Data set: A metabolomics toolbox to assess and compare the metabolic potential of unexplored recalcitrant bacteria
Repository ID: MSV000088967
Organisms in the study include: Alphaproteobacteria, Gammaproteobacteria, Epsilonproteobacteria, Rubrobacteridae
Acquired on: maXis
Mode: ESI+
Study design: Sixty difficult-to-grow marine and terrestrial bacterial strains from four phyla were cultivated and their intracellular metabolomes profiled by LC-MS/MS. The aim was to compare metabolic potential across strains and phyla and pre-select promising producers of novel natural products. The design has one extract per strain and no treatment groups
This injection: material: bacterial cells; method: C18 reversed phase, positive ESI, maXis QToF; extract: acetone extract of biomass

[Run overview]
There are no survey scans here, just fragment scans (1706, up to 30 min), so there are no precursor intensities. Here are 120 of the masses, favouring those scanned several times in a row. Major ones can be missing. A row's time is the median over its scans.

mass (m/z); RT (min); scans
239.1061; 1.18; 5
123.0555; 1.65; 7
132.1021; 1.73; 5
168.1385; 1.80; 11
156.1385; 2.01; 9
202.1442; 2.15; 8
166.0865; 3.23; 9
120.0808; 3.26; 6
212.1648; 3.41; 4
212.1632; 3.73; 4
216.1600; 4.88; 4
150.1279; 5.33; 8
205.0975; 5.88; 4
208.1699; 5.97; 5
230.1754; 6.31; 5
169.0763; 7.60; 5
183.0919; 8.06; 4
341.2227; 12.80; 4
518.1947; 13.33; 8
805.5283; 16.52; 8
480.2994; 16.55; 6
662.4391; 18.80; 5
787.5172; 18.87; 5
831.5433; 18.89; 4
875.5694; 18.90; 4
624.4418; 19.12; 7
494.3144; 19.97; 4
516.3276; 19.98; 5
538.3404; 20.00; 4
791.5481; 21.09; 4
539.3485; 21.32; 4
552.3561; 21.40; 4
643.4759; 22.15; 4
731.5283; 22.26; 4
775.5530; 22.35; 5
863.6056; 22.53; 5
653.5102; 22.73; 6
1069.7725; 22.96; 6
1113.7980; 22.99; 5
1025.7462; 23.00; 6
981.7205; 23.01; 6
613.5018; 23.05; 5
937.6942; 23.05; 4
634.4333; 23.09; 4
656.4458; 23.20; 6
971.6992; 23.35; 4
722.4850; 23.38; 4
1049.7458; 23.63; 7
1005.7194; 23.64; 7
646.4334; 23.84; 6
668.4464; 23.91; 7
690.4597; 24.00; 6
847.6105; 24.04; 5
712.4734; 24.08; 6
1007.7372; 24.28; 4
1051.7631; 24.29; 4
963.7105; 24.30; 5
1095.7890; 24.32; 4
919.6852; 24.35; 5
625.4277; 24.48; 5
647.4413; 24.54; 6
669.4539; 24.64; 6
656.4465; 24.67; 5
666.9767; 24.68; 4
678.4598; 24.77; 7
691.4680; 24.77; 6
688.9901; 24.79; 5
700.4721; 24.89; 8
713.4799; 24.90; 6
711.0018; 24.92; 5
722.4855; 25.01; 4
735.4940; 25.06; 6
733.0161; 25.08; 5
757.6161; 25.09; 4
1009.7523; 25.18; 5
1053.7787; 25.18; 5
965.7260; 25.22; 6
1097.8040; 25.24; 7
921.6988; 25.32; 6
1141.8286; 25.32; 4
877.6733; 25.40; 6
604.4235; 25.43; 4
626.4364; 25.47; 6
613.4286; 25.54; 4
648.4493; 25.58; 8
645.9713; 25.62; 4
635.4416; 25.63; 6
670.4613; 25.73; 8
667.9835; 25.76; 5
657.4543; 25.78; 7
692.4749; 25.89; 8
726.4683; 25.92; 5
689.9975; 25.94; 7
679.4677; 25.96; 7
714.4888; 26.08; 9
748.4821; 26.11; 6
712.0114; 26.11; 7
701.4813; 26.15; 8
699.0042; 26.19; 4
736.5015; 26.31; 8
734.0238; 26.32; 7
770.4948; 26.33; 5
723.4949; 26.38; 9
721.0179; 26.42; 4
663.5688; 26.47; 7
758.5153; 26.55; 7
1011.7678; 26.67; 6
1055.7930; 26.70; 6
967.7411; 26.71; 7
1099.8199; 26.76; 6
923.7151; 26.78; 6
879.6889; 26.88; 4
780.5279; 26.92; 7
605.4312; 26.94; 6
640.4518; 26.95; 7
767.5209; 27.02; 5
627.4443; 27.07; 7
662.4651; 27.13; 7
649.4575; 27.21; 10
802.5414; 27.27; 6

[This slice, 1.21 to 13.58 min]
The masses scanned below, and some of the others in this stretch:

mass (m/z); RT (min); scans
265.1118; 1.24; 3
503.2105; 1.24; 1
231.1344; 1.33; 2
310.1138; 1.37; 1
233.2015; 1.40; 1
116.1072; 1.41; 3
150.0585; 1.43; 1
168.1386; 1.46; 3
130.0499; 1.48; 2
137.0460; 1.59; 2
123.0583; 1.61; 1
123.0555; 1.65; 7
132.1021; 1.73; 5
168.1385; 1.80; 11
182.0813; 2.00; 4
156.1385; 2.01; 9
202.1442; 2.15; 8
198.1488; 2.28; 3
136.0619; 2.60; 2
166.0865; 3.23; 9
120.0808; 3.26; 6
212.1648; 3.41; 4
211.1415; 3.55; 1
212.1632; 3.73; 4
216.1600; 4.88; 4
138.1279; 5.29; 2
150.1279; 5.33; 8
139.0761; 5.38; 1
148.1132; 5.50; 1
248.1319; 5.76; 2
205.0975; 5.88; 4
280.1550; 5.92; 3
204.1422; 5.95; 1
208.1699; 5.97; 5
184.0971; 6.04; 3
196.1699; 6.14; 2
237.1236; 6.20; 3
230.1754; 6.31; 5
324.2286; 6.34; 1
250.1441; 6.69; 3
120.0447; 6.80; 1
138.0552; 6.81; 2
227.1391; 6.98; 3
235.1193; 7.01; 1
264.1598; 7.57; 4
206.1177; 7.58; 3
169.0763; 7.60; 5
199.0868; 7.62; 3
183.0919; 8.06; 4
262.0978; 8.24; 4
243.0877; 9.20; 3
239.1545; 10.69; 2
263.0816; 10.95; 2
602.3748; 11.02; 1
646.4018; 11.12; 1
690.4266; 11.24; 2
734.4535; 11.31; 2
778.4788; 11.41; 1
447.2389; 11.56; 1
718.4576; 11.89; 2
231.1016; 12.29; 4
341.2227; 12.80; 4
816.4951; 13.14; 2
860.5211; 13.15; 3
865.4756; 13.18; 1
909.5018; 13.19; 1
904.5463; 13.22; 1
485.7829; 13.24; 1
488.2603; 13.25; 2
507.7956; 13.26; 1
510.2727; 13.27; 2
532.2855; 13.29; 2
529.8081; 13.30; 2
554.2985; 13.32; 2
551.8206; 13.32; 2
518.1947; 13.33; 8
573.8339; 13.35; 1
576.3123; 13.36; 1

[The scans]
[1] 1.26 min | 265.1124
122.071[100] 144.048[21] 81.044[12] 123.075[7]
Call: [M]+, C12H17N4OS, Cc1ncc(C[n+]2csc(CCO)c2C)c(=N)[nH]1, Thiamine [level 2]. Belongs to Organoheterocyclic compounds / Diazines.
Annotated peaks:
- 144.048: C6H10NOS+
- 122.071: C6H8N3+
- 81.044: C4H5N2+

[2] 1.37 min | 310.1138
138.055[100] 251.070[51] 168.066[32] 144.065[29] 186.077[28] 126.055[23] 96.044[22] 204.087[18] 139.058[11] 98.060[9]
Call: Likely formula C11H19NO9 ([M+H]+, ion C11H20NO9+). (p = 0.85). Likely class: Organooxygen compounds.
Annotated peaks:
- 204.087: C8H14NO5+
- 186.077: C8H12NO4+
- 168.066: C8H10NO3+
- 144.065: C6H10NO3+
- 138.055: C7H8NO2+
- 126.055: C6H8NO2+
- 98.060: C5H8NO+
- 96.044: C5H6NO+
Structure candidates for C11H19NO9 [M+H]+, most likely first:
- 0.13 CC(=O)NC1C(OC(CO)C(=O)O)OC(CO)C(O)C1O (in silico)
- 0.05 CC(=O)NC1C(OCC(O)C(=O)O)OC(CO)C(O)C1O (in silico)
- 0.04 CC(=O)NC1C(O)OC(CO)C(O)C1OC(CO)C(=O)O (in silico)
- 0.78 none of these

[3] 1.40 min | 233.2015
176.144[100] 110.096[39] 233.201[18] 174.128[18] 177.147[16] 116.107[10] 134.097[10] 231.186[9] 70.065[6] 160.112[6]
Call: Ion formula C15H25N2+; adduct and structure open. (p = 0.98).
Annotated peaks:
- 233.201: C15H25N2+ precursor
- 176.144: C12H18N+ loss of C3H7N
- 174.128: C12H16N+ loss of C3H9N
- 160.112: C11H14N+ loss of C4H11N
- 134.097: C9H12N+ loss of C6H13N
- 110.096: C7H12N+
- 70.065: C4H8N+
Structure candidates for C15H24N2 [M+H]+, most likely first:
- 0.14 Aloperine, C1=C2CCCNC2C2CC1C1CCCCN1C2
- 0.03 5,6-Didehydrosparteine, C1=C2C3CC(CN2CCC1)C1CCCCN1C3
- 0.83 none of these

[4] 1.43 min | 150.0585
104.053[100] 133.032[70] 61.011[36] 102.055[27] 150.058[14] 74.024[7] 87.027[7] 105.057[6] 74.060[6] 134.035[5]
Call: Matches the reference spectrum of Methionine. Formula C5H11NO2S, ion [M+H]+, structure CSCCC(N)C(=O)O. Compound class: Organic acids and derivatives > Carboxylic acids and derivatives.
Annotated peaks:
- 150.058: C5H12NO2S+ precursor
- 133.032: C5H9O2S+ loss of NH3
- 104.053: C4H10NS+ loss of CH2O2
- 102.055: C4H8NO2+ loss of CH4S
- 87.027: C4H7S+ loss of CH5NO2
- 74.060: C3H8NO+ loss of C2H4OS
- 74.024: C2H4NO2+ loss of C3H8S
- 61.011: C2H5S+ loss of C3H7NO2

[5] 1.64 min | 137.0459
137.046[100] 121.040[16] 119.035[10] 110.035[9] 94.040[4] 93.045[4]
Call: Likely formula C5H4N4O ([M+H]+, ion C5H5N4O+). (p = 0.98).
Annotated peaks:
- 137.046: C5H5N4O+ precursor
- 119.035: C5H3N4+ loss of H2O
- 110.035: C4H4N3O+ loss of HCN
- 94.040: C4H4N3+ loss of HNCO
Structure candidates for C5H4N4O [M+H]+, most likely first:
- 0.32 Hypoxanthine, Oc1ncnc2nc[nH]c12
- 0.11 Allopurinol, Oc1ncnc2n[nH]cc12
- 0.05 2-Hydroxypurine, O=c1ncc2[nH]cnc2[nH]1
- 0.52 none of these

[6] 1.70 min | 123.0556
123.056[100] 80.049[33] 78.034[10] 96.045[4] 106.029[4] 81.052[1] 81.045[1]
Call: Best structure, with high confidence: Nicotinamide, NC(=O)c1cccnc1 (C6H6N2O, [M+H]+). (p = 0.90). Likely class: Pyridines and derivatives.
Annotated peaks:
- 123.056: C6H7N2O+ precursor
- 106.029: C6H4NO+ loss of NH3
- 96.045: C5H6NO+ loss of HCN
- 81.045: C4H5N2+ loss of C2H2O
- 80.049: C5H6N+ loss of HNCO
- 78.034: C5H4N+ loss of CH3NO
Structure candidates for C6H6N2O [M+H]+, most likely first:
- 0.90 Nicotinamide, NC(=O)c1cccnc1
- 0.10 none of these

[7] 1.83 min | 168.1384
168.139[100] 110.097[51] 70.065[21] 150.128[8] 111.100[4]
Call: Ion formula C10H18NO+; adduct and structure open. (p = 1.00).
Annotated peaks:
- 168.139: C10H18NO+ precursor
- 150.128: C10H16N+ loss of H2O
- 110.097: C7H12N+ loss of C3H6O
- 70.065: C4H8N+ loss of C6H10O

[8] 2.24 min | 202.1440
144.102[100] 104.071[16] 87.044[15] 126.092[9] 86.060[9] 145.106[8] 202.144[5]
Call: Likely formula C10H19NO3 ([M+H]+, ion C10H20NO3+). (p = 0.98). Likely class: Carboxylic acids and derivatives.
Annotated peaks:
- 202.144: C10H20NO3+ precursor
- 144.102: C7H14NO2+ loss of C3H6O
- 126.092: C7H12NO+ loss of C3H8O2
- 104.071: C4H10NO2+ loss of C6H10O
- 87.044: C4H7O2+
- 86.060: C4H8NO+
Structure candidates for C10H19NO3 [M+H]+, most likely first:
- 0.10 CC(=O)CC(C)(C)NCCCC(=O)O (in silico)
- 0.90 none of these

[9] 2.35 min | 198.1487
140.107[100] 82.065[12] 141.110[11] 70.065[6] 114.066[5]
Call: Likely formula C11H19NO2 ([M+H]+, ion C11H20NO2+). (p = 0.98).
Annotated peaks:
- 140.107: C8H14NO+ loss of C3H6O
- 82.065: C5H8N+
- 70.065: C4H8N+
Structure candidates for C11H19NO2 [M+H]+, most likely first:
- 0.21 1-[1-methyl-5-(2-oxopropyl)pyrrolidin-2-yl]propan-2-one, CC(=O)CC1CCC(CC(C)=O)N1C
- 0.09 1-[6-(2-oxopropyl)piperidin-2-yl]propan-2-one, CC(=O)CC1CCCC(CC(C)=O)N1
- 0.70 none of these

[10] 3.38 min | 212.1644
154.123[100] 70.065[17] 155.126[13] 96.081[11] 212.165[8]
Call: Likely formula C12H21NO2 ([M+H]+, ion C12H22NO2+). (p = 0.92).
Annotated peaks:
- 212.165: C12H22NO2+ precursor
- 154.123: C9H16NO+ loss of C3H6O
- 96.081: C6H10N+
- 70.065: C4H8N+
Structure candidates for C12H21NO2 [M+H]+, most likely first:
- 0.13 CCC(=O)CC1CCCC(CC(C)=O)N1 (in silico)
- 0.06 1-[1-methyl-6-(2-oxopropyl)piperidin-2-yl]propan-2-one, CC(=O)CC1CCCC(CC(C)=O)N1C
- 0.81 none of these

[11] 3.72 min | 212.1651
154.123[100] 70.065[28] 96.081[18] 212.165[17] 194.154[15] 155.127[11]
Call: Ion formula C12H22NO2+; adduct and structure open. (p = 0.92).
Annotated peaks:
- 212.165: C12H22NO2+ precursor
- 194.154: C12H20NO+ loss of H2O
- 154.123: C9H16NO+ loss of C3H6O
- 96.081: C6H10N+
- 70.065: C4H8N+

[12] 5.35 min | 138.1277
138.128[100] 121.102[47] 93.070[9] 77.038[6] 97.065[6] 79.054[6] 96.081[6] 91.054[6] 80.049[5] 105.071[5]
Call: Likely formula C9H15N ([M+H]+, ion C9H16N+). (p = 0.96).
Annotated peaks:
- 138.128: C9H16N+ precursor
- 121.102: C9H13+ loss of NH3
- 96.081: C6H10N+ loss of C3H6
- 93.070: C7H9+ loss of C2H7N
- 80.049: C5H6N+ loss of C4H10
- 79.054: C6H7+ loss of C3H9N

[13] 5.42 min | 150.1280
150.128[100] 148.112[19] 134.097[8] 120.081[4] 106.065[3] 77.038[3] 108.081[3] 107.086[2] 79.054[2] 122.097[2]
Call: Ion formula C10H16N+; adduct and structure open. (p = 1.00).
Annotated peaks:
- 150.128: C10H16N+ precursor
- 134.097: C9H12N+ loss of CH4
- 122.097: C8H12N+ loss of C2H4
- 120.081: C8H10N+ loss of C2H6
- 108.081: C7H10N+ loss of C3H6
- 107.086: C8H11+ loss of C2H5N
- 106.065: C7H8N+ loss of C3H8
- 79.054: C6H7+ loss of C4H9N
- 77.038: C6H5+ loss of C4H11N

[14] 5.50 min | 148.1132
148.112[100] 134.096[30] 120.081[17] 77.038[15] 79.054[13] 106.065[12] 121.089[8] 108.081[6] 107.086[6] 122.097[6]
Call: Ion formula probably C10H14N+. (p = 0.76).
Annotated peaks:
- 148.112: C10H14N+ precursor
- 134.096: C9H12N+ loss of CH2
- 122.097: C8H12N+ loss of C2H2
- 121.089: C8H11N+•
- 120.081: C8H10N+ loss of C2H4
- 108.081: C7H10N+ loss of C3H4
- 107.086: C8H11+ loss of C2H3N
- 106.065: C7H8N+ loss of C3H6
- 79.054: C6H7+ loss of C4H7N
- 77.038: C6H5+ loss of C4H9N

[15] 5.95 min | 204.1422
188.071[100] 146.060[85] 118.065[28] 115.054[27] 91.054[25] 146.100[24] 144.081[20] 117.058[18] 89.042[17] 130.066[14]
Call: No confident match or formula.

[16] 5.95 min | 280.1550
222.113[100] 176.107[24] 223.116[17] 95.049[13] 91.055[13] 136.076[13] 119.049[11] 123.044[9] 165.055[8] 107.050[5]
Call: Ion formula C15H22NO4+; adduct and structure open. (p = 0.98). Likely class: Carboxylic acids and derivatives.
Annotated peaks:
- 222.113: C12H16NO3+ loss of C3H6O
- 176.107: C11H14NO+
- 165.055: C9H9O3+
- 136.076: C8H10NO+
- 123.044: C7H7O2+
- 119.049: C8H7O+
- 107.050: C7H7O+
- 95.049: C6H7O+
- 91.055: C7H7+

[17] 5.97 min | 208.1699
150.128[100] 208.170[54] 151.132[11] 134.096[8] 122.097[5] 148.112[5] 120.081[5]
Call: Ion formula C13H22NO+; adduct and structure open. (p = 0.99).
Annotated peaks:
- 208.170: C13H22NO+ precursor
- 150.128: C10H16N+ loss of C3H6O
- 148.112: C10H14N+ loss of C3H8O
- 134.096: C9H12N+ loss of C4H10O
- 122.097: C8H12N+ loss of C5H10O
- 120.081: C8H10N+ loss of C5H12O

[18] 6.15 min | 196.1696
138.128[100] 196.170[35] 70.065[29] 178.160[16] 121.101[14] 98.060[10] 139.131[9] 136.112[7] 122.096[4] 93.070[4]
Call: Ion formula C12H22NO+; adduct and structure open. (p = 1.00).
Annotated peaks:
- 196.170: C12H22NO+ precursor
- 178.160: C12H20N+ loss of H2O
- 138.128: C9H16N+ loss of C3H6O
- 136.112: C9H14N+ loss of C3H8O
- 122.096: C8H12N+ loss of C4H10O
- 121.101: C9H13+ loss of C3H9NO
- 98.060: C5H8NO+ loss of C7H14
- 93.070: C7H9+
- 70.065: C4H8N+

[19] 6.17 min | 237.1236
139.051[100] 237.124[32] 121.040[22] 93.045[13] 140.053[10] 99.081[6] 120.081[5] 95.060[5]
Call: Likely formula C12H16N2O3 ([M+H]+, ion C12H17N2O3+). (p = 0.97). Likely class: Pyridines and derivatives.
Annotated peaks:
- 237.124: C12H17N2O3+ precursor
- 139.051: C6H7N2O2+ loss of C6H10O
- 121.040: C6H5N2O+
- 120.081: C8H10N+
- 99.081: C6H11O+
- 95.060: C5H7N2+
- 93.045: C5H5N2+

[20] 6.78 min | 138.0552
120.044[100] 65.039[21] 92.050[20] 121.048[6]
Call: Ion formula C7H8NO2+; adduct and structure open. (p = 1.00).
Annotated peaks:
- 120.044: C7H6NO+ loss of H2O
- 92.050: C6H6N+ loss of CH2O2
- 65.039: C5H5+ loss of C2H3NO2

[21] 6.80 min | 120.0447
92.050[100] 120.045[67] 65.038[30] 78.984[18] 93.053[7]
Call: Best structure, with high confidence: 2-Aminobenzoic acid, Nc1ccccc1C(=O)O (C7H7NO2, [M+H-H2O]+). (p = 0.94).
Annotated peaks:
- 120.045: C7H6NO+ precursor
- 92.050: C6H6N+ loss of CO
- 65.038: C5H5+ loss of C2HNO
Structure candidates for C7H7NO2 [M+H-H2O]+, most likely first:
- 0.94 2-Aminobenzoic acid, Nc1ccccc1C(=O)O
- 0.06 none of these

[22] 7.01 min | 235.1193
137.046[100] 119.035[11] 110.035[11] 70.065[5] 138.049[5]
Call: Likely formula C11H14N4O2 ([M+H]+, ion C11H15N4O2+). (p = 0.97). Likely class: Imidazopyrimidines.
Annotated peaks:
- 137.046: C5H5N4O+ loss of C6H10O
- 119.035: C5H3N4+
- 110.035: C4H4N3O+
- 70.065: C4H8N+

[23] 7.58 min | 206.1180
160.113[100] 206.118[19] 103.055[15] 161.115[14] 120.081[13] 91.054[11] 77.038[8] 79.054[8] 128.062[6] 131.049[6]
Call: Ion formula C12H16NO2+; adduct and structure open. (p = 1.00). Likely class: Carboxylic acids and derivatives.
Annotated peaks:
- 206.118: C12H16NO2+ precursor
- 160.113: C11H14N+ loss of CH2O2
- 131.049: C9H7O+ loss of C3H9NO
- 120.081: C8H10N+ loss of C4H6O2
- 103.055: C8H7+
- 91.054: C7H7+
- 79.054: C6H7+
- 77.038: C6H5+

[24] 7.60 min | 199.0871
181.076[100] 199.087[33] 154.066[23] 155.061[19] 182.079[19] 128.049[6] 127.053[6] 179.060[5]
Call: Likely formula C12H10N2O ([M+H]+, ion C12H11N2O+). (p = 0.99).
Annotated peaks:
- 199.087: C12H11N2O+ precursor
- 181.076: C12H9N2+ loss of H2O
- 155.061: C10H7N2+ loss of C2H4O
- 154.066: C11H8N+ loss of CH3NO
- 128.049: C9H6N+ loss of C3H5NO
- 127.053: C10H7+ loss of C2H4N2O
Structure candidates for C12H10N2O [M+H]+, most likely first:
- 0.19 OCc1nccc2c1[nH]c1ccccc12
- 0.12 9H-pyrido[3,4-b]indol-3-ylmethanol, OCc1cc2c(cn1)[nH]c1ccccc12
- 0.69 none of these

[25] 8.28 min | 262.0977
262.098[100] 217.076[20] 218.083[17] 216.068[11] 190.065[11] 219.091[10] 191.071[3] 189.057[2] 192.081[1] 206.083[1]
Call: Likely formula C16H11N3O ([M+H]+, ion C16H12N3O+). (p = 0.97).
Annotated peaks:
- 262.098: C16H12N3O+ precursor
- 219.091: C15H11N2+ loss of HNCO
- 218.083: C15H10N2+•
- 217.076: C15H9N2+ loss of CH3NO
- 216.068: C15H8N2+•
- 192.081: C14H10N+ loss of C2H2N2O
- 190.065: C14H8N+ loss of C2H4N2O
Structure candidates for C16H11N3O [M+H]+, most likely first:
- 0.25 10H-indolo[3,2-b]quinoline-11-carboxamide, NC(=O)c1c2ccccc2nc2c1[nH]c1ccccc12
- 0.75 none of these

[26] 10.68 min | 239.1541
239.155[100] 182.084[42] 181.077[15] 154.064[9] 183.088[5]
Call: Ion formula C16H19N2+; adduct and structure open. (p = 1.00).
Annotated peaks:
- 239.155: C16H19N2+ precursor
- 182.084: C12H10N2+•
- 181.077: C12H9N2+ loss of C4H10

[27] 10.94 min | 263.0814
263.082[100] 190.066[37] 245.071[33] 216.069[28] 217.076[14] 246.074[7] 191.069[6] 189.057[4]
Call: Likely formula C16H10N2O2 ([M+H]+, ion C16H11N2O2+). (p = 0.95).
Annotated peaks:
- 263.082: C16H11N2O2+ precursor
- 245.071: C16H9N2O+ loss of H2O
- 217.076: C15H9N2+ loss of CH2O2
- 216.069: C15H8N2+•
- 190.066: C14H8N+ loss of C2H3NO2
Structure candidates for C16H10N2O2 [M+H]+, most likely first:
- 0.14 5,8-dihydroquinolino[3,4-c]quinoline-6,7-dione, O=c1[nH]c2ccccc2c2c1c(=O)[nH]c1ccccc12
- 0.08 6H-indolo[2,3-b]quinoline-4-carboxylic acid, O=C(O)c1cccc2cc3c(nc12)[nH]c1ccccc13
- 0.06 5H-indolo[3,2-b]quinoline-11-carboxylic acid, O=C(O)c1c2nc3ccccc3c-2[nH]c2ccccc12
- 0.72 none of these

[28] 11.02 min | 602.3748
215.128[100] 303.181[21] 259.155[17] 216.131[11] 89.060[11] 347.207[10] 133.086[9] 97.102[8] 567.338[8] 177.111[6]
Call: Likely formula C27H52O13 ([M+NH4]+, ion C27H56NO13+). (p = 0.97).
Annotated peaks:
- 567.338: C27H51O12+ loss of H2O + NH3
- 303.181: C15H27O6+
- 259.155: C13H23O5+
- 215.128: C11H19O4+
- 177.111: C8H17O4+
- 133.086: C6H13O3+
- 97.102: C7H13+
- 89.060: C4H9O2+
Structure candidates for C27H52O13 [M+NH4]+, most likely first:
- 0.15 O=C(O)CCCCCCCC(=O)OCCOCCOCCOCCOCCOCCOCCOCCOCCO (in silico)
- 0.07 O=C(CCCCCCCC(=O)OCCOCCOCCOCCOCCO)OCCOCCOCCOCCO (in silico)
- 0.78 none of these

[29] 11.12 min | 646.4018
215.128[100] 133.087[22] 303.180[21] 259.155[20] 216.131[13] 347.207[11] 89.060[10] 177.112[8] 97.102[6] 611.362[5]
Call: Likely formula C29H56O14 ([M+NH4]+, ion C29H60NO14+). (p = 0.98).
Annotated peaks:
- 611.362: C29H55O13+ loss of H2O + NH3
- 347.207: C17H31O7+
- 303.180: C15H27O6+
- 259.155: C13H23O5+
- 215.128: C11H19O4+
- 177.112: C8H17O4+
- 133.087: C6H13O3+
- 97.102: C7H13+
- 89.060: C4H9O2+
Structure candidates for C29H56O14 [M+NH4]+, most likely first:
- 0.16 O=C(O)CCCCCCCC(=O)OCCOCCOCCOCCOCCOCCOCCOCCOCCOCCO (in silico)
- 0.84 none of these

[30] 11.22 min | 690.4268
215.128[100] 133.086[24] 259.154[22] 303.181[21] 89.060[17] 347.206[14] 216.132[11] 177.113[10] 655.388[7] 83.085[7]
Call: Likely formula C31H60O15 ([M+NH4]+, ion C31H64NO15+). (p = 0.96).
Annotated peaks:
- 655.388: C31H59O14+ loss of H2O + NH3
- 347.206: C17H31O7+
- 303.181: C15H27O6+
- 259.154: C13H23O5+
- 215.128: C11H19O4+
- 177.113: C8H17O4+
- 133.086: C6H13O3+
- 89.060: C4H9O2+
- 83.085: C6H11+
Structure candidates for C31H60O15 [M+NH4]+, most likely first:
- 0.20 O=C(O)CCCCCCCC(=O)OCCOCCOCCOCCOCCOCCOCCOCCOCCOCCOCCO (in silico)
- 0.80 none of these

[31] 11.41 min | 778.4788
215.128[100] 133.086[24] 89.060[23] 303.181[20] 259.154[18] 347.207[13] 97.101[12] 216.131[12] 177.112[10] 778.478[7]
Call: Likely formula C35H68O17 ([M+NH4]+, ion C35H72NO17+). (p = 0.97).
Annotated peaks:
- 778.478: C35H72NO17+ precursor
- 347.207: C17H31O7+
- 303.181: C15H27O6+
- 259.154: C13H23O5+
- 215.128: C11H19O4+
- 177.112: C8H17O4+
- 133.086: C6H13O3+
- 97.101: C7H13+
- 89.060: C4H9O2+
Structure candidates for C35H68O17 [M+NH4]+, most likely first:
- 0.22 O=C(O)CCCCCCCC(=O)OCCOCCOCCOCCOCCOCCOCCOCCOCCOCCOCCOCCOCCO (in silico)
- 0.78 none of these

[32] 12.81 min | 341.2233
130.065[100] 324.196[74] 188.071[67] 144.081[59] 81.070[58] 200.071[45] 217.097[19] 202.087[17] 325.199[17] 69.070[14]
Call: Likely formula C21H28N2O2 ([M+H]+, ion C21H29N2O2+). (p = 0.98).
Annotated peaks:
- 324.196: C21H26NO2+ loss of NH3
- 217.097: C12H13N2O2+
- 202.087: C12H12NO2+
- 200.071: C12H10NO2+
- 188.071: C11H10NO2+
- 144.081: C10H10N+
- 130.065: C9H8N+
- 81.070: C6H9+
- 69.070: C5H9+
Structure candidates for C21H28N2O2 [M+H]+, most likely first:
- 0.16 3-geranyl-2,3-dihydro-2,N(alpha)-cyclo-tryptophan, CC(C)=CCCC(C)=CCC12CC(C(=O)O)NC1Nc1ccccc12
- 0.08 CC(C)=CCCC(C)=CCNC(Cc1c[nH]c2ccccc12)C(=O)O
- 0.76 none of these

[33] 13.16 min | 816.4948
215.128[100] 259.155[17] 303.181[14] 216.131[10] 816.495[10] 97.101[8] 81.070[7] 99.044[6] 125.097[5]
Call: Ion formula probably C38H74NO17+. (p = 0.66).
Annotated peaks:
- 816.495: C38H74NO17+ precursor
- 303.181: C15H27O6+
- 259.155: C13H23O5+
- 215.128: C11H19O4+
- 125.097: C8H13O+
- 99.044: C5H7O2+
- 97.101: C7H13+
- 81.070: C6H9+
Structure candidates for C38H70O17 [M+NH4]+, most likely first:
- 0.20 O=C(O)CCCCCCCC(=O)OCCOCCOCCOCCOCCOCCOCCOCCOCCOCCOC(=O)CCCCCCCC(=O)O (in silico)
- 0.80 none of these

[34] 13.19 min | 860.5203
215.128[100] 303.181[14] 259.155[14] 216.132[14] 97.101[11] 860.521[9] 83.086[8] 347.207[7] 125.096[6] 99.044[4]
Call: Likely formula C40H74O18 ([M+NH4]+, ion C40H78NO18+). (p = 0.80).
Annotated peaks:
- 860.521: C40H78NO18+ precursor
- 347.207: C17H31O7+
- 303.181: C15H27O6+
- 259.155: C13H23O5+
- 215.128: C11H19O4+
- 125.096: C8H13O+
- 99.044: C5H7O2+
- 97.101: C7H13+
- 83.086: C6H11+
Structure candidates for C40H74O18 [M+NH4]+, most likely first:
- 0.16 O=C(O)CCCCCCCC(=O)OCCOCCOCCOCCOCCOCCOCCOCCOCCOCCOCCOC(=O)CCCCCCCC(=O)O (in silico)
- 0.84 none of these

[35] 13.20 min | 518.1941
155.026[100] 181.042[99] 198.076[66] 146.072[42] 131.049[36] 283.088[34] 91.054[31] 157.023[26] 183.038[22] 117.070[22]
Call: Likely calcium adduct ion: CaC16H38N4O10S+. (p = 0.66)

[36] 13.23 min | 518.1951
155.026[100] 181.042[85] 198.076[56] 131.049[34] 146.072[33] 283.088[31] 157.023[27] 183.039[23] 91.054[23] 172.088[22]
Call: Likely calcium adduct ion: CaC16H38N4O10S+. (p = 0.66)

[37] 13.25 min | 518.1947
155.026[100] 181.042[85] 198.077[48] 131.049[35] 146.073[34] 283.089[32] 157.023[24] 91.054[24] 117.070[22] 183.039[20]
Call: Likely calcium adduct ion: CaC16H38N4O10S+. (p = 0.66)

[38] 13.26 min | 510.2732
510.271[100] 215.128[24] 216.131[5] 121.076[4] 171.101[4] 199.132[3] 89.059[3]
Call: Fragments with one fitting formula: 121.076 C7H9N2+, 89.059 C4H9O2+.

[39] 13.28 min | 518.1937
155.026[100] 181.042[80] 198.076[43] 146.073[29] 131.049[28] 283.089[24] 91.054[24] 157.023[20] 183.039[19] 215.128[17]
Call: Likely calcium adduct ion: CaC16H38N4O10S+. (p = 0.66)

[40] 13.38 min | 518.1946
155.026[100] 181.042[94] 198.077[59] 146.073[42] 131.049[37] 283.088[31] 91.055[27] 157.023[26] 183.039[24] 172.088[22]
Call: Likely calcium adduct ion: CaC16H38N4O10S+. (p = 0.66)

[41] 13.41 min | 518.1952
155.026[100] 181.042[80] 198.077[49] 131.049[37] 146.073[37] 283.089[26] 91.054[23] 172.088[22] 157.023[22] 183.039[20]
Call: Likely calcium adduct ion: CaC16H38N4O10S+. (p = 0.66)

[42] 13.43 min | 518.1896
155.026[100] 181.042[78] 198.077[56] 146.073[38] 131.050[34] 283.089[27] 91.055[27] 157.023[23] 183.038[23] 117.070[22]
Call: Likely calcium adduct ion: CaC16H38N4O10S+. (p = 0.66)

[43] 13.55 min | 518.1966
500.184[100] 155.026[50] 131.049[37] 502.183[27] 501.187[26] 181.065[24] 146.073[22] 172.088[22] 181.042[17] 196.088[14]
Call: Likely calcium adduct ion: CaC16H38N4O10S+. (p = 0.63)

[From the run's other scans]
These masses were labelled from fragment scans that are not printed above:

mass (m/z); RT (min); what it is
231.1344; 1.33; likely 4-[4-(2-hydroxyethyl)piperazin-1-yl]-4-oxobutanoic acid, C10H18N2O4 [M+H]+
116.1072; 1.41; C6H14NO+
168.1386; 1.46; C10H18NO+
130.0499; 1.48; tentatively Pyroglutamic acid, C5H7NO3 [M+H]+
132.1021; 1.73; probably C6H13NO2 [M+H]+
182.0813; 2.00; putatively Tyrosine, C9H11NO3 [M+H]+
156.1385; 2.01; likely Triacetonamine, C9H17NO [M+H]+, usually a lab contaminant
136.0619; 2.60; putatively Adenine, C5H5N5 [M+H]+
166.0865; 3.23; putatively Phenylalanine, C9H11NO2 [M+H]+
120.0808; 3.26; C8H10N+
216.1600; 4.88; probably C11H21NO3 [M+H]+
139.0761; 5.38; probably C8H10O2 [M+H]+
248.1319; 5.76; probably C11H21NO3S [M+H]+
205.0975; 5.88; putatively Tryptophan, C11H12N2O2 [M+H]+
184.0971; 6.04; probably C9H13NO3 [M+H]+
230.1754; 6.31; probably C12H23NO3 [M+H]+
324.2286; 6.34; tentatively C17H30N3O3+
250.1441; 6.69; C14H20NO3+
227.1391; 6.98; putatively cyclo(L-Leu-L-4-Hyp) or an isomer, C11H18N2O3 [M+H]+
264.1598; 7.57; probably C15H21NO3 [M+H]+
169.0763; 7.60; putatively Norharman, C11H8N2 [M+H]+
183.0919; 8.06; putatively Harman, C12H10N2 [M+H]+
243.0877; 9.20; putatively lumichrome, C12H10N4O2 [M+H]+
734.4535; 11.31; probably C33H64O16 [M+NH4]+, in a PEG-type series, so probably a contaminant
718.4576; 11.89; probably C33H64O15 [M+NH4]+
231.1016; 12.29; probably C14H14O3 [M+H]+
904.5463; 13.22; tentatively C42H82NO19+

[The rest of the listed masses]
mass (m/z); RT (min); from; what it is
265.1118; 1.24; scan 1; putatively Thiamine, C12H17N4OS [M]+
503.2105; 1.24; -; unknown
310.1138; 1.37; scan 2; probably C11H19NO9 [M+H]+
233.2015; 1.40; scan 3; C15H25N2+
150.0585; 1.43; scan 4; putatively Methionine, C5H11NO2S [M+H]+
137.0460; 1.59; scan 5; probably C5H4N4O [M+H]+
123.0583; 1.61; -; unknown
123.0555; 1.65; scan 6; Nicotinamide, C6H6N2O [M+H]+
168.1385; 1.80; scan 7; C10H18NO+
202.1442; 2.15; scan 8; probably C10H19NO3 [M+H]+
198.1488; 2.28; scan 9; probably C11H19NO2 [M+H]+
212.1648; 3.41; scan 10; probably C12H21NO2 [M+H]+
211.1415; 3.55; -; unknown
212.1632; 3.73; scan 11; C12H22NO2+
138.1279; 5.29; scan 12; probably C9H15N [M+H]+
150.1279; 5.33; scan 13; C10H16N+
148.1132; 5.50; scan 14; tentatively C10H14N+
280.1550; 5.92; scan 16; C15H22NO4+
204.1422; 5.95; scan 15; unknown
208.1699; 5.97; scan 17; C13H22NO+
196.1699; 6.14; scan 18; C12H22NO+
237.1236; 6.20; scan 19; probably C12H16N2O3 [M+H]+
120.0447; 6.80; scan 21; 2-Aminobenzoic acid, C7H7NO2 [M+H-H2O]+
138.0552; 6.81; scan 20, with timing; probably [M+H]+ of the molecule that gives 120.0447 (2-Aminobenzoic acid)
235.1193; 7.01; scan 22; probably C11H14N4O2 [M+H]+
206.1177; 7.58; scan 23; C12H16NO2+
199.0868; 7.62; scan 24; probably C12H10N2O [M+H]+
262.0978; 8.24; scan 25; probably C16H11N3O [M+H]+
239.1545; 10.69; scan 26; C16H19N2+
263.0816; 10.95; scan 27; probably C16H10N2O2 [M+H]+
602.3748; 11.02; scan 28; probably C27H52O13 [M+NH4]+, in a PEG-type series, so probably a contaminant
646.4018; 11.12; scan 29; probably C29H56O14 [M+NH4]+, in a PEG-type series, so probably a contaminant
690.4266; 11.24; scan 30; probably C31H60O15 [M+NH4]+, in a PEG-type series, so probably a contaminant
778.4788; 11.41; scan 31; probably C35H68O17 [M+NH4]+, in a PEG-type series, so probably a contaminant
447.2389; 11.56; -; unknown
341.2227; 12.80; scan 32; probably C21H28N2O2 [M+H]+
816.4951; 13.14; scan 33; tentatively C38H74NO17+
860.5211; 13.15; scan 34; probably C40H74O18 [M+NH4]+
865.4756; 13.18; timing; probably [M+Na]+ of the molecule that gives 860.5211 (C40H74O18)
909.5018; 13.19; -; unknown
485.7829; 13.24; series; probably an ethoxylated polymer, one of a series 44.026 Da apart in neutral mass
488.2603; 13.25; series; probably an ethoxylated polymer, one of a series 44.026 Da apart in neutral mass
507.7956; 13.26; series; probably an ethoxylated polymer, one of a series 44.026 Da apart in neutral mass
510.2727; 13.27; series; probably an ethoxylated polymer, one of a series 44.026 Da apart in neutral mass
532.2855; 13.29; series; probably an ethoxylated polymer, one of a series 44.026 Da apart in neutral mass
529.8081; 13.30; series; probably an ethoxylated polymer, one of a series 44.026 Da apart in neutral mass
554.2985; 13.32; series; probably an ethoxylated polymer, one of a series 44.026 Da apart in neutral mass
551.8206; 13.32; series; probably an ethoxylated polymer, one of a series 44.026 Da apart in neutral mass
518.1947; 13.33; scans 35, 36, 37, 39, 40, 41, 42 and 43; probably a calcium adduct ion
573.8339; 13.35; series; probably an ethoxylated polymer, one of a series 44.026 Da apart in neutral mass
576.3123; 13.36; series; probably an ethoxylated polymer, one of a series 44.026 Da apart in neutral mass

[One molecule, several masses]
- At 6.80 min, 2 masses probably come from one molecule, 2-Aminobenzoic acid (C7H7NO2): 120.0447 [M+H-H2O]+ and 138.0552 [M+H]+.
- At 13.15 min, 2 masses probably come from one molecule, C40H74O18: 860.5211 [M+NH4]+ and 865.4756 [M+Na]+.